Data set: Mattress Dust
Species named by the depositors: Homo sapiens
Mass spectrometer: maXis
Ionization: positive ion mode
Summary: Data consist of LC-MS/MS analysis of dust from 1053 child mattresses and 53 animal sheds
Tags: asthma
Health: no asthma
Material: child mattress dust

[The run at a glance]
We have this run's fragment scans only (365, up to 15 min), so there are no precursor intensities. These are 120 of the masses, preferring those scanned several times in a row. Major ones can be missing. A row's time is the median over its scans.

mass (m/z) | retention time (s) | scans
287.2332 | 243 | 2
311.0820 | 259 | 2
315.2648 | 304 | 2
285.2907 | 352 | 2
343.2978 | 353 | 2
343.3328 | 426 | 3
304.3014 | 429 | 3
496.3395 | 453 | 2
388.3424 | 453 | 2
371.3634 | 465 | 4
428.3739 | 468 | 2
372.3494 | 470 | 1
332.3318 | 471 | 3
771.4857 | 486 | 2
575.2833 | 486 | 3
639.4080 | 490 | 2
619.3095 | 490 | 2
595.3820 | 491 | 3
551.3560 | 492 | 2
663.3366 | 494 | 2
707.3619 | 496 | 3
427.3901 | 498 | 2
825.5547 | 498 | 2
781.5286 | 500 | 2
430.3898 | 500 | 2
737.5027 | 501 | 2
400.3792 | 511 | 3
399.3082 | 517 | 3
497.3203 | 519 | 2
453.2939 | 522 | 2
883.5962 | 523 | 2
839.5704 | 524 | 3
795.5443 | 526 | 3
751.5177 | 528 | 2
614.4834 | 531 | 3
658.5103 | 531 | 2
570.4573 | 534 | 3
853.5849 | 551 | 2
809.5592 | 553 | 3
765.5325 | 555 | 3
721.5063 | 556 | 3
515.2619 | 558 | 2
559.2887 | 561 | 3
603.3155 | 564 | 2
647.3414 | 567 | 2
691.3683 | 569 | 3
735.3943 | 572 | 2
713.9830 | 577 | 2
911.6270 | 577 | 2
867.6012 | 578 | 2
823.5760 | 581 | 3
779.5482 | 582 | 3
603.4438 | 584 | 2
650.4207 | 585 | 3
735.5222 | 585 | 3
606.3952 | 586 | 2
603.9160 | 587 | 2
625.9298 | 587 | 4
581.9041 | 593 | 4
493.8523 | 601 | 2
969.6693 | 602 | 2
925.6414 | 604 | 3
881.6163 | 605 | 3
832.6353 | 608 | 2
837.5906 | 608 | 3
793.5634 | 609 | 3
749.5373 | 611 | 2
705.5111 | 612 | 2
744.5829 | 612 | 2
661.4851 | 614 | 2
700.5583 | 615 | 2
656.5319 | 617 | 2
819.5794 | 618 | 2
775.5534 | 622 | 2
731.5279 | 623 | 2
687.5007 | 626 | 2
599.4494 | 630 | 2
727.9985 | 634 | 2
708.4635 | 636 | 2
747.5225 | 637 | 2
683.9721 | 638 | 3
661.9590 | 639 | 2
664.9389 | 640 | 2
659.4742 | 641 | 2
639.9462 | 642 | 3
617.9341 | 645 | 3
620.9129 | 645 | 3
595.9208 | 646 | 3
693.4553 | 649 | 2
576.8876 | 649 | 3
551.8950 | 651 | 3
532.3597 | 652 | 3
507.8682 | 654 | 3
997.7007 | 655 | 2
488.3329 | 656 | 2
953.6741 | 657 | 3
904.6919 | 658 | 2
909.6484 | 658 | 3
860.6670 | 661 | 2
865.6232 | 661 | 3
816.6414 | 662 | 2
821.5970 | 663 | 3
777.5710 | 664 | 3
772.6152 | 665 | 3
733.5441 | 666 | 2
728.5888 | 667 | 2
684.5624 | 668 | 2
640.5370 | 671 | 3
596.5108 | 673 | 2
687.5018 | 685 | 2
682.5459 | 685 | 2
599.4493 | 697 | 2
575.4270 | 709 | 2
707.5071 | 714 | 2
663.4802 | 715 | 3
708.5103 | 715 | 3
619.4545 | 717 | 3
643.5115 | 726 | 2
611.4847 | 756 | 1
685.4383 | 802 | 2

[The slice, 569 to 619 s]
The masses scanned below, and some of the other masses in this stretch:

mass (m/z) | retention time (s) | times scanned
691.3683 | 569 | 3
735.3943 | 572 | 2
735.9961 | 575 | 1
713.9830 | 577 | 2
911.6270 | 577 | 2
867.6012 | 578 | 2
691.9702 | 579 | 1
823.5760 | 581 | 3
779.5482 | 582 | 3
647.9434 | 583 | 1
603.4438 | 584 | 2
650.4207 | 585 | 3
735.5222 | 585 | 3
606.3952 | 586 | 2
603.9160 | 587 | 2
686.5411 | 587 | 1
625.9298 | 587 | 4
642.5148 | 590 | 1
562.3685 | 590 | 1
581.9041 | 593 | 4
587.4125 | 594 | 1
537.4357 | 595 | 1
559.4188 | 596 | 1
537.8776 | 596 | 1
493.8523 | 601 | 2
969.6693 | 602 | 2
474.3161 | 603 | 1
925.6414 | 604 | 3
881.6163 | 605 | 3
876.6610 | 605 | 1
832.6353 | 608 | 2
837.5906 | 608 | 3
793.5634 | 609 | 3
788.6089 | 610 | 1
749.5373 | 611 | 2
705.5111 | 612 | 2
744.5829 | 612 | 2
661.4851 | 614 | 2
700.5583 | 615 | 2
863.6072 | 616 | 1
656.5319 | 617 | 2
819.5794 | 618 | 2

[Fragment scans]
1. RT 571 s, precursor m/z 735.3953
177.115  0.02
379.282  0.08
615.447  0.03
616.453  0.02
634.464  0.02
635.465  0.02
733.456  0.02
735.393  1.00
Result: Unassigned.

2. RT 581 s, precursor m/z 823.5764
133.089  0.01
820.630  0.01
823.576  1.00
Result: Ion formula probably C41H84NaO14+. This ion alone may not settle the call.

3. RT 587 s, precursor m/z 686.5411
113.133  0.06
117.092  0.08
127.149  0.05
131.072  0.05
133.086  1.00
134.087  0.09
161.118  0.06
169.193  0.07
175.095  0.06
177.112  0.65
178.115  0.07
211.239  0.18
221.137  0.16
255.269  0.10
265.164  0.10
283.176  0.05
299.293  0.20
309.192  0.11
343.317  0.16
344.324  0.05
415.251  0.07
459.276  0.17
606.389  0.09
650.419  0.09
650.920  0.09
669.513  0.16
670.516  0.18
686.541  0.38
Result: C35H76NO11+; most likely C35H72O11 as [M+NH4]+. No structure assigned. This scan alone may not settle the call.
Peak assignments:
- 686.541 = C35H76NO11+ (precursor)
- 670.516 = C34H72NO11+ loss of CH4
- 669.513 = C35H73O11+ loss of NH3
- 459.276 = C20H43O11+
- 415.251 = C18H39O10+
- 343.317 = C21H43O3+
- 309.192 = C14H29O7+
- 299.293 = C19H39O2+
- 283.176 = C12H27O7+
- 265.164 = C12H25O6+
- 255.269 = C17H35O+
- 221.137 = C10H21O5+
- 175.095 = C8H15O4+
- 169.193 = C12H25+
- 161.118 = C8H17O3+
- 131.072 = C6H11O3+
- 127.149 = C9H19+
- 117.092 = C6H13O2+
- 113.133 = C8H17+
Possible structures for C35H72O11 [M+NH4]+ (probability):
- CCCCCCCCCCCCCCCOCCOCCOCCOCCOCCOCCOCCOCCOCCOCCO (33%)
- none of these (67%)

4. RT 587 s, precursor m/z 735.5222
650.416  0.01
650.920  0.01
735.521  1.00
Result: C37H76NaO12+; most likely C37H76O12 as [M+Na]+. No structure assigned. This ion alone may not settle the call.

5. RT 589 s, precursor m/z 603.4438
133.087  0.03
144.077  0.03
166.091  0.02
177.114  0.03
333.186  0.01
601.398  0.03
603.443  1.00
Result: C31H64NaO9+; most likely C31H64O9 as [M+Na]+. No structure assigned. This scan alone may not settle the call.
Peak assignments:
- 603.443 = C31H64NaO9+ (precursor)
- 333.186 = C14H30NaO7+
Possible structures for C31H64O9 [M+Na]+ (probability):
- CCCCCCCCCCCCCOCCOCCOCCOCCOCCOCCOCCOCCOCC (12%)
- CCCCCCCCCCCCCCCOCCOCCOCCOCCOCCOCCOCCOCCO (4%)
- CCCCCCCCCCCCOCC(C)OCC(C)OCC(C)OCCOCCOCCOCCOCCO (3%)
- none of these (81%)

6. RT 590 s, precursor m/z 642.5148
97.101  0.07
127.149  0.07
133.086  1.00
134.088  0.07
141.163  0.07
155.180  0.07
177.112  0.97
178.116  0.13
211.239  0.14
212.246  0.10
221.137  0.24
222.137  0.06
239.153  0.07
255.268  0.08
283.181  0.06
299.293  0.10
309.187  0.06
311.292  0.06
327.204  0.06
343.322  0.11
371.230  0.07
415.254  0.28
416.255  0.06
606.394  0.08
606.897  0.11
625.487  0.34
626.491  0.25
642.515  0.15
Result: C33H72NO10+; most likely C33H68O10 as [M+NH4]+. No structure assigned. Likely class: Organooxygen compounds.
Peak assignments:
- 642.515 = C33H72NO10+ (precursor)
- 625.487 = C33H69O10+ loss of NH3
- 415.254 = C18H39O10+
- 371.230 = C16H35O9+
- 343.322 = C21H43O3+
- 311.292 = C20H39O2+
- 299.293 = C19H39O2+
- 255.268 = C17H35O+
- 221.137 = C10H21O5+
- 211.239 = C15H31+
- 155.180 = C11H23+
- 141.163 = C10H21+
- 127.149 = C9H19+
- 97.101 = C7H13+
Possible structures for C33H68O10 [M+NH4]+ (probability):
- CCCCCCCCCCCCCCCOCCOCCOCCOCCOCCOCCOCCOCCOCCO (45%)
- none of these (55%)

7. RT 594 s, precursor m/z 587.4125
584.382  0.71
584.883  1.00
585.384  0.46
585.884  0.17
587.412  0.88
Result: Ion formula C30H60NaO9+; adduct and structure open. This ion alone may not settle the call. Some main peaks are unassigned, so the spectrum may be mixed.

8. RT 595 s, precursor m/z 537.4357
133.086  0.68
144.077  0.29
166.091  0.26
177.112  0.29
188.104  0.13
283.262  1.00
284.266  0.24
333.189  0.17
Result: C29H61O8+; most likely C29H60O8 as [M+H]+. No structure assigned.
Peak assignments:
- 283.262 = C18H35O2+
Possible structures for C29H60O8 [M+H]+ (probability):
- CCCCCCCCCCCCCCCOCCOCCOCCOCCOCCOCCOCCO (44%)
- CCCCCCCCCCCCCOCC(C)OCC(C)OCCOCCOCCOCCOCCO (4%)
- none of these (52%)

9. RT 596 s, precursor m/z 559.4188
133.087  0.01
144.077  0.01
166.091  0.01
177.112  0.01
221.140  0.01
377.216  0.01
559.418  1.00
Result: Comes out with scan 8, and the two masses fit one molecule, C29H60O8, as [M+H]+ there and [M+Na]+ here. The ion is then C29H60NaO8+.
Peak assignments:
- 559.418 = C29H60NaO8+ (precursor)
- 377.216 = C16H34NaO8+
Possible structures for C29H60O8 [M+Na]+ (probability):
- CCCCCCCCCCCCCOCCOCCOCCOCCOCCOCCOCCOCC (36%)
- CCCCCCCCCCCCCCCOCCOCCOCCOCCOCCOCCOCCO (15%)
- CCCCCCCCCCCCOCCOCCOCCOCCOCCCCCOCCOCCO (4%)
- none of these (45%)

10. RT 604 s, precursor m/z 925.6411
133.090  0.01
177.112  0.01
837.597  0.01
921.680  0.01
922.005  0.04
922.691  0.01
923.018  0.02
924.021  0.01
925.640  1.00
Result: Ion formula probably C46H94NaO16+. This ion alone may not settle the call.

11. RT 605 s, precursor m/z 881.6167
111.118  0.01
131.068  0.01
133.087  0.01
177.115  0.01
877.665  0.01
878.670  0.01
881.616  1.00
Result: Ion formula C44H90NaO15+; adduct and structure open. This ion alone may not settle the call.

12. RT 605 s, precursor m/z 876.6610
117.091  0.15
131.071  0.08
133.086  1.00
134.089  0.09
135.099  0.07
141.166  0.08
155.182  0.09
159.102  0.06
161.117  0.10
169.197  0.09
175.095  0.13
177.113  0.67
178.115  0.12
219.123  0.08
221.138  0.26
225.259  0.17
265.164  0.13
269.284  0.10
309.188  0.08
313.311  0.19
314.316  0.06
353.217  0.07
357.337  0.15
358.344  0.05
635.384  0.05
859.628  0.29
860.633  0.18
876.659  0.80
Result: Tentatively CCCCCCCCCCCCCCCCOCCOCCOCCOCCOCCOCCOCCOCCOCCOCCOCCOCCOCCOCCO or a related isomer (C44H90O15, [M+NH4]+).
Peak assignments:
- 876.659 = C44H94NO15+ (precursor)
- 860.633 = C43H90NO15+ loss of CH4
- 859.628 = C44H91O15+ loss of NH3
- 635.384 = C28H59O15+
- 357.337 = C22H45O3+
- 353.217 = C16H33O8+
- 313.311 = C20H41O2+
- 269.284 = C18H37O+
- 265.164 = C12H25O6+
- 225.259 = C16H33+
- 221.138 = C10H21O5+
- 219.123 = C10H19O5+
- 175.095 = C8H15O4+
- 169.197 = C12H25+
- 161.117 = C8H17O3+
- 159.102 = C8H15O3+
- 131.071 = C6H11O3+
- 117.091 = C6H13O2+
Possible structures for C44H90O15 [M+NH4]+ (probability):
- CCCCCCCCCCCCCCCCOCCOCCOCCOCCOCCOCCOCCOCCOCCOCCOCCOCCOCCOCCO (33%)
- none of these (67%)

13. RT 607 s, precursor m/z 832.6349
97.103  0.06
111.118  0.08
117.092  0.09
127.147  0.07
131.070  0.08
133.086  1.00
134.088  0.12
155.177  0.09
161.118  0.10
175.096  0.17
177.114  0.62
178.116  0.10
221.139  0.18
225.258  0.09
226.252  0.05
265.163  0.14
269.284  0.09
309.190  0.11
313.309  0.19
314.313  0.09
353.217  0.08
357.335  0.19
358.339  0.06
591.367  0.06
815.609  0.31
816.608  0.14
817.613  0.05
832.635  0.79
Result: C42H90NO14+; most likely C42H86O14 as [M+NH4]+. No structure assigned.
Peak assignments:
- 832.635 = C42H90NO14+ (precursor)
- 816.608 = C41H86NO14+ loss of CH4
- 815.609 = C42H87O14+ loss of NH3
- 357.335 = C22H45O3+
- 353.217 = C16H33O8+
- 313.309 = C20H41O2+
- 309.190 = C14H29O7+
- 269.284 = C18H37O+
- 265.163 = C12H25O6+
- 226.252 = C15H32N+
- 225.258 = C16H33+
- 221.139 = C10H21O5+
- 175.096 = C8H15O4+
- 161.118 = C8H17O3+
- 131.070 = C6H11O3+
- 127.147 = C9H19+
- 117.092 = C6H13O2+
- 111.118 = C8H15+
- 97.103 = C7H13+
Possible structures for C42H86O14 [M+NH4]+ (probability):
- CCCCCCCCCCCCCCCCOCCOCCOCCOCCOCCOCCOCCOCCOCCOCCOCCOCCOCCO (26%)
- none of these (74%)

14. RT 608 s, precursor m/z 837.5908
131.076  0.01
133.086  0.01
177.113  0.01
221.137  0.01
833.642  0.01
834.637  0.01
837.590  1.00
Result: Comes out with scan 13, and the two masses fit one molecule, C42H86O14, as [M+NH4]+ there and [M+Na]+ here. That would make the ion C42H86NaO14+.
Peak assignments:
- 837.590 = C42H86NaO14+ (precursor)
- 221.137 = C10H21O5+

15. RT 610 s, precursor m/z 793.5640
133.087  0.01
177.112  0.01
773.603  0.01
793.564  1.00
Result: Tentatively CCCCCCCCCCCCCCCCOCCOCCOCCOCCOCCOCCOCCOCCOCCOCCOCCOCCO or a related isomer (C40H82O13, [M+Na]+). This ion alone may not settle the call.

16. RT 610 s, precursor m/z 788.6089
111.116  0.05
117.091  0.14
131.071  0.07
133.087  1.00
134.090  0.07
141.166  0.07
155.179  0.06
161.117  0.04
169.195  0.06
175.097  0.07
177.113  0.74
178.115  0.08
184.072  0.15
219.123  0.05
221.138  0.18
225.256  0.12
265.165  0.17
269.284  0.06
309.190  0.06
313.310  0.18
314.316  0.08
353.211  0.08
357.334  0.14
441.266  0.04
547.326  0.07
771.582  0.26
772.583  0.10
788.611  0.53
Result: Comes out with scan 15, and the two masses fit one molecule, C40H82O13, as [M+Na]+ there and [M+NH4]+ here. Tentatively CCCCCCCCCCCCCCCCOCCOCCOCCOCCOCCOCCOCCOCCOCCOCCOCCOCCO or a related isomer (C40H82O13, [M+NH4]+).
Peak assignments:
- 788.611 = C40H86NO13+ (precursor)
- 771.582 = C40H83O13+ loss of NH3
- 547.326 = C24H51O13+
- 357.334 = C22H45O3+
- 353.211 = C23H29O3+
- 313.310 = C20H41O2+
- 309.190 = C14H29O7+
- 269.284 = C18H37O+
- 265.165 = C12H25O6+
- 225.256 = C16H33+
- 221.138 = C10H21O5+
- 219.123 = C10H19O5+
- 175.097 = C8H15O4+
- 169.195 = C12H25+
- 161.117 = C8H17O3+
- 155.179 = C11H23+
- 131.071 = C6H11O3+
- 117.091 = C6H13O2+
- 111.116 = C8H15+
Possible structures for C40H82O13 [M+NH4]+ (probability):
- CCCCCCCCCCCCCCCCOCCOCCOCCOCCOCCOCCOCCOCCOCCOCCOCCOCCO (35%)
- CCCCCCCCCCCCC(CC)COCCOCCOCCOCCOCCOCCOCCOCCOCCOCCOCCOCCO (3%)
- none of these (62%)

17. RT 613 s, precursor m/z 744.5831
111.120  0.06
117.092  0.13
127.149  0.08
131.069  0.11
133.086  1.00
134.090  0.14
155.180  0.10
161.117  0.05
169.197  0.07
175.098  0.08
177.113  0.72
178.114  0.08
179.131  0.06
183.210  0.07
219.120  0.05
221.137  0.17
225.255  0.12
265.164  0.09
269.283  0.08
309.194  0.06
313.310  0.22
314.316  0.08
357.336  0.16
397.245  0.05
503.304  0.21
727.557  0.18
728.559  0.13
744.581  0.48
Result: C38H82NO12+; most likely C38H78O12 as [M+NH4]+. No structure assigned.
Peak assignments:
- 744.581 = C38H82NO12+ (precursor)
- 728.559 = C37H78NO12+ loss of CH4
- 727.557 = C38H79O12+ loss of NH3
- 503.304 = C22H47O12+
- 397.245 = C18H37O9+
- 357.336 = C22H45O3+
- 313.310 = C20H41O2+
- 269.283 = C18H37O+
- 265.164 = C12H25O6+
- 225.255 = C16H33+
- 221.137 = C10H21O5+
- 183.210 = C13H27+
- 175.098 = C8H15O4+
- 169.197 = C12H25+
- 161.117 = C8H17O3+
- 155.180 = C11H23+
- 131.069 = C6H11O3+
- 127.149 = C9H19+
- 117.092 = C6H13O2+
Possible structures for C38H78O12 [M+NH4]+ (probability):
- CCCCCCCCCCCCCCCCOCCOCCOCCOCCOCCOCCOCCOCCOCCOCCOCCO (43%)
- none of these (57%)

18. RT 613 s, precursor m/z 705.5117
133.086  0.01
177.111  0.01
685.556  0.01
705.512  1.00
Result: Tentatively CCCCCCCCCCCCCCCCOCCOCCOCCOCCOCCOCCOCCOCCOCCOCCO or a related isomer (C36H74O11, [M+Na]+). Likely class: Organooxygen compounds. This ion alone may not settle the call.

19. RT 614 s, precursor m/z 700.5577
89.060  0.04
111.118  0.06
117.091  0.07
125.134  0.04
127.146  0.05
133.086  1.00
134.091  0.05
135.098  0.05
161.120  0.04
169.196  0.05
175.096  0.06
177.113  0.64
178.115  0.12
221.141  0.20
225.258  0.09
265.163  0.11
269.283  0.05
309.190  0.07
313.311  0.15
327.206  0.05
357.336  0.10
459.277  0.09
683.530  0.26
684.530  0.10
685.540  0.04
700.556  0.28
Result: Comes out with scan 18, and together they fit one molecule, C36H74O11, as [M+Na]+ there and [M+NH4]+ here. So this ion is probably C36H78NO11+.
Peak assignments:
- 700.556 = C36H78NO11+ (precursor)
- 684.530 = C35H74NO11+ loss of CH4
- 683.530 = C36H75O11+ loss of NH3
- 459.277 = C20H43O11+
- 357.336 = C22H45O3+
- 313.311 = C20H41O2+
- 309.190 = C14H29O7+
- 269.283 = C18H37O+
- 265.163 = C12H25O6+
- 225.258 = C16H33+
- 175.096 = C8H15O4+
- 169.196 = C12H25+
- 127.146 = C9H19+
- 125.134 = C9H17+
- 117.091 = C6H13O2+
- 111.118 = C8H15+
- 89.060 = C4H9O2+
Possible structures for C36H74O11 [M+NH4]+ (probability):
- CCCCCCCCCCCCCCCCOCCOCCOCCOCCOCCOCCOCCOCCOCCOCCO (44%)
- none of these (56%)

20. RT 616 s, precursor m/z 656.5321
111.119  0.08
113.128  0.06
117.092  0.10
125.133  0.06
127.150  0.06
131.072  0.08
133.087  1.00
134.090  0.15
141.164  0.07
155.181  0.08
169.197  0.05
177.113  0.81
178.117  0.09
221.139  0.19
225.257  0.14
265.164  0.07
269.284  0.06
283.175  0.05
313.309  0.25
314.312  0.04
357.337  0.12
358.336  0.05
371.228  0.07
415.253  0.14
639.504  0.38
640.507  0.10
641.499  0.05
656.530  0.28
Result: C34H74NO10+; most likely C34H70O10 as [M+NH4]+. No structure assigned.
Peak assignments:
- 656.530 = C34H74NO10+ (precursor)
- 639.504 = C34H71O10+ loss of NH3
- 415.253 = C18H39O10+
- 371.228 = C16H35O9+
- 357.337 = C22H45O3+
- 313.309 = C20H41O2+
- 283.175 = C12H27O7+
- 269.284 = C18H37O+
- 265.164 = C12H25O6+
- 225.257 = C16H33+
- 141.164 = C10H21+
- 127.150 = C9H19+
- 125.133 = C9H17+
- 117.092 = C6H13O2+
Possible structures for C34H70O10 [M+NH4]+ (probability):
- CCCCCCCCCCCCCCCCOCCOCCOCCOCCOCCOCCOCCOCCOCCO (43%)
- none of these (57%)

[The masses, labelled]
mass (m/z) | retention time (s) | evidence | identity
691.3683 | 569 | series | probably an ethoxylated polymer, one of a series with steps of C2H4O
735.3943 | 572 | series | probably an ethoxylated polymer, one of a series with steps of C2H4O
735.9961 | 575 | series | probably an ethoxylated polymer, one of a series with steps of C2H4O
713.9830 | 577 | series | probably an ethoxylated polymer, one of a series with steps of C2H4O
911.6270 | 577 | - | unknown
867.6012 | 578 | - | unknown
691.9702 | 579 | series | probably an ethoxylated polymer, one of a series with steps of C2H4O
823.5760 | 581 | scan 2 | tentatively C41H84NaO14+
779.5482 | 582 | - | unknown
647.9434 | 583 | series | probably an ethoxylated polymer, one of a series with steps of C2H4O
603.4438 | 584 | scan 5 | probably C31H64O9 [M+Na]+
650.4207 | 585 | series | probably an ethoxylated polymer, one of a series with steps of C2H4O
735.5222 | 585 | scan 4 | probably C37H76O12 [M+Na]+
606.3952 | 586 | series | probably an ethoxylated polymer, one of a series with steps of C2H4O
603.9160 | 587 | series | probably an ethoxylated polymer, one of a series with steps of C2H4O
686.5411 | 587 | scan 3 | probably C35H72O11 [M+NH4]+
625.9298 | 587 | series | probably an ethoxylated polymer, one of a series with steps of C2H4O
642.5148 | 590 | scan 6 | probably C33H68O10 [M+NH4]+
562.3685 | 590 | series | probably an ethoxylated polymer, one of a series with steps of C2H4O
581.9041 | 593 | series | probably an ethoxylated polymer, one of a series with steps of C2H4O
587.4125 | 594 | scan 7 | probably C30H60NaO9+ (the spectrum may be mixed)
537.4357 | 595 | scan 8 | probably C29H60O8 [M+H]+
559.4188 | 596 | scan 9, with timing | probably [M+Na]+ of the molecule that gives 537.4357 (C29H60O8)
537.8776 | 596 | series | probably an ethoxylated polymer, one of a series with steps of C2H4O
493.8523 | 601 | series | probably an ethoxylated polymer, one of a series with steps of C2H4O
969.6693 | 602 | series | probably an ethoxylated polymer, one of a series with steps of C2H4O
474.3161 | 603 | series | probably an ethoxylated polymer, one of a series with steps of C2H4O
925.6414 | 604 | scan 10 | tentatively C46H94NaO16+, in a PEG-type series, so probably a contaminant
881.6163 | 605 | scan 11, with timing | probably [M+Na]+ of the molecule that gives 876.6610 (C44H90O15), usually a lab contaminant
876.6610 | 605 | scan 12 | tentatively CCCCCCCCCCCCCCCCOCCOCCOCCOCCOCCOCCOCCOCCOCCOCCOCCOCCOCCOCCO or an isomer, C44H90O15 [M+NH4]+, usually a lab contaminant
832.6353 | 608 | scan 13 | probably C42H86O14 [M+NH4]+
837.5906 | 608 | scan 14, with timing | probably [M+Na]+ of the molecule that gives 832.6353 (C42H86O14)
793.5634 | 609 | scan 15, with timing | probably [M+Na]+ of the molecule that gives 788.6089 (C40H82O13), usually a lab contaminant
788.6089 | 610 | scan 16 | tentatively CCCCCCCCCCCCCCCCOCCOCCOCCOCCOCCOCCOCCOCCOCCOCCOCCOCCO or an isomer, C40H82O13 [M+NH4]+, usually a lab contaminant
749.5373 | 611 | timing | probably [M+Na]+ of the molecule that gives 744.5829 (C38H78O12)
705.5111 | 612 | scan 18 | tentatively CCCCCCCCCCCCCCCCOCCOCCOCCOCCOCCOCCOCCOCCOCCOCCO or an isomer, C36H74O11 [M+Na]+, usually a lab contaminant
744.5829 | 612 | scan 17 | probably C38H78O12 [M+NH4]+
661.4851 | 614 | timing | probably [M+Na]+ of the molecule that gives 656.5319 (C34H70O10)
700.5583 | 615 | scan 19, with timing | probably [M+NH4]+ of the molecule that gives 705.5111 (C36H74O11), usually a lab contaminant
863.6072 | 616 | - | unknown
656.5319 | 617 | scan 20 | probably C34H70O10 [M+NH4]+
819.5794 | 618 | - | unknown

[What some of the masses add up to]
- At 595 s, 2 masses probably come from one molecule, C29H60O8: 537.4357 [M+H]+ and 559.4188 [M+Na]+.
- At 605 s, 2 masses probably come from one molecule, tentatively CCCCCCCCCCCCCCCCOCCOCCOCCOCCOCCOCCOCCOCCOCCOCCOCCOCCOCCOCCO or an isomer (C44H90O15), usually a lab contaminant: 876.6610 [M+NH4]+ and 881.6163 [M+Na]+.
- At 608 s, 2 masses probably come from one molecule, C42H86O14: 832.6353 [M+NH4]+ and 837.5906 [M+Na]+.
- At 610 s, 2 masses probably come from one molecule, tentatively CCCCCCCCCCCCCCCCOCCOCCOCCOCCOCCOCCOCCOCCOCCOCCOCCOCCO or an isomer (C40H82O13), usually a lab contaminant: 788.6089 [M+NH4]+ and 793.5634 [M+Na]+.
- At 612 s, 2 masses probably come from one molecule, tentatively CCCCCCCCCCCCCCCCOCCOCCOCCOCCOCCOCCOCCOCCOCCOCCO or an isomer (C36H74O11), usually a lab contaminant: 705.5111 [M+Na]+ and 700.5583 [M+NH4]+.
- At 612 s, 2 masses probably come from one molecule, C38H78O12: 744.5829 [M+NH4]+ and 749.5373 [M+Na]+.
- At 617 s, 2 masses probably come from one molecule, C34H70O10: 656.5319 [M+NH4]+ and 661.4851 [M+Na]+.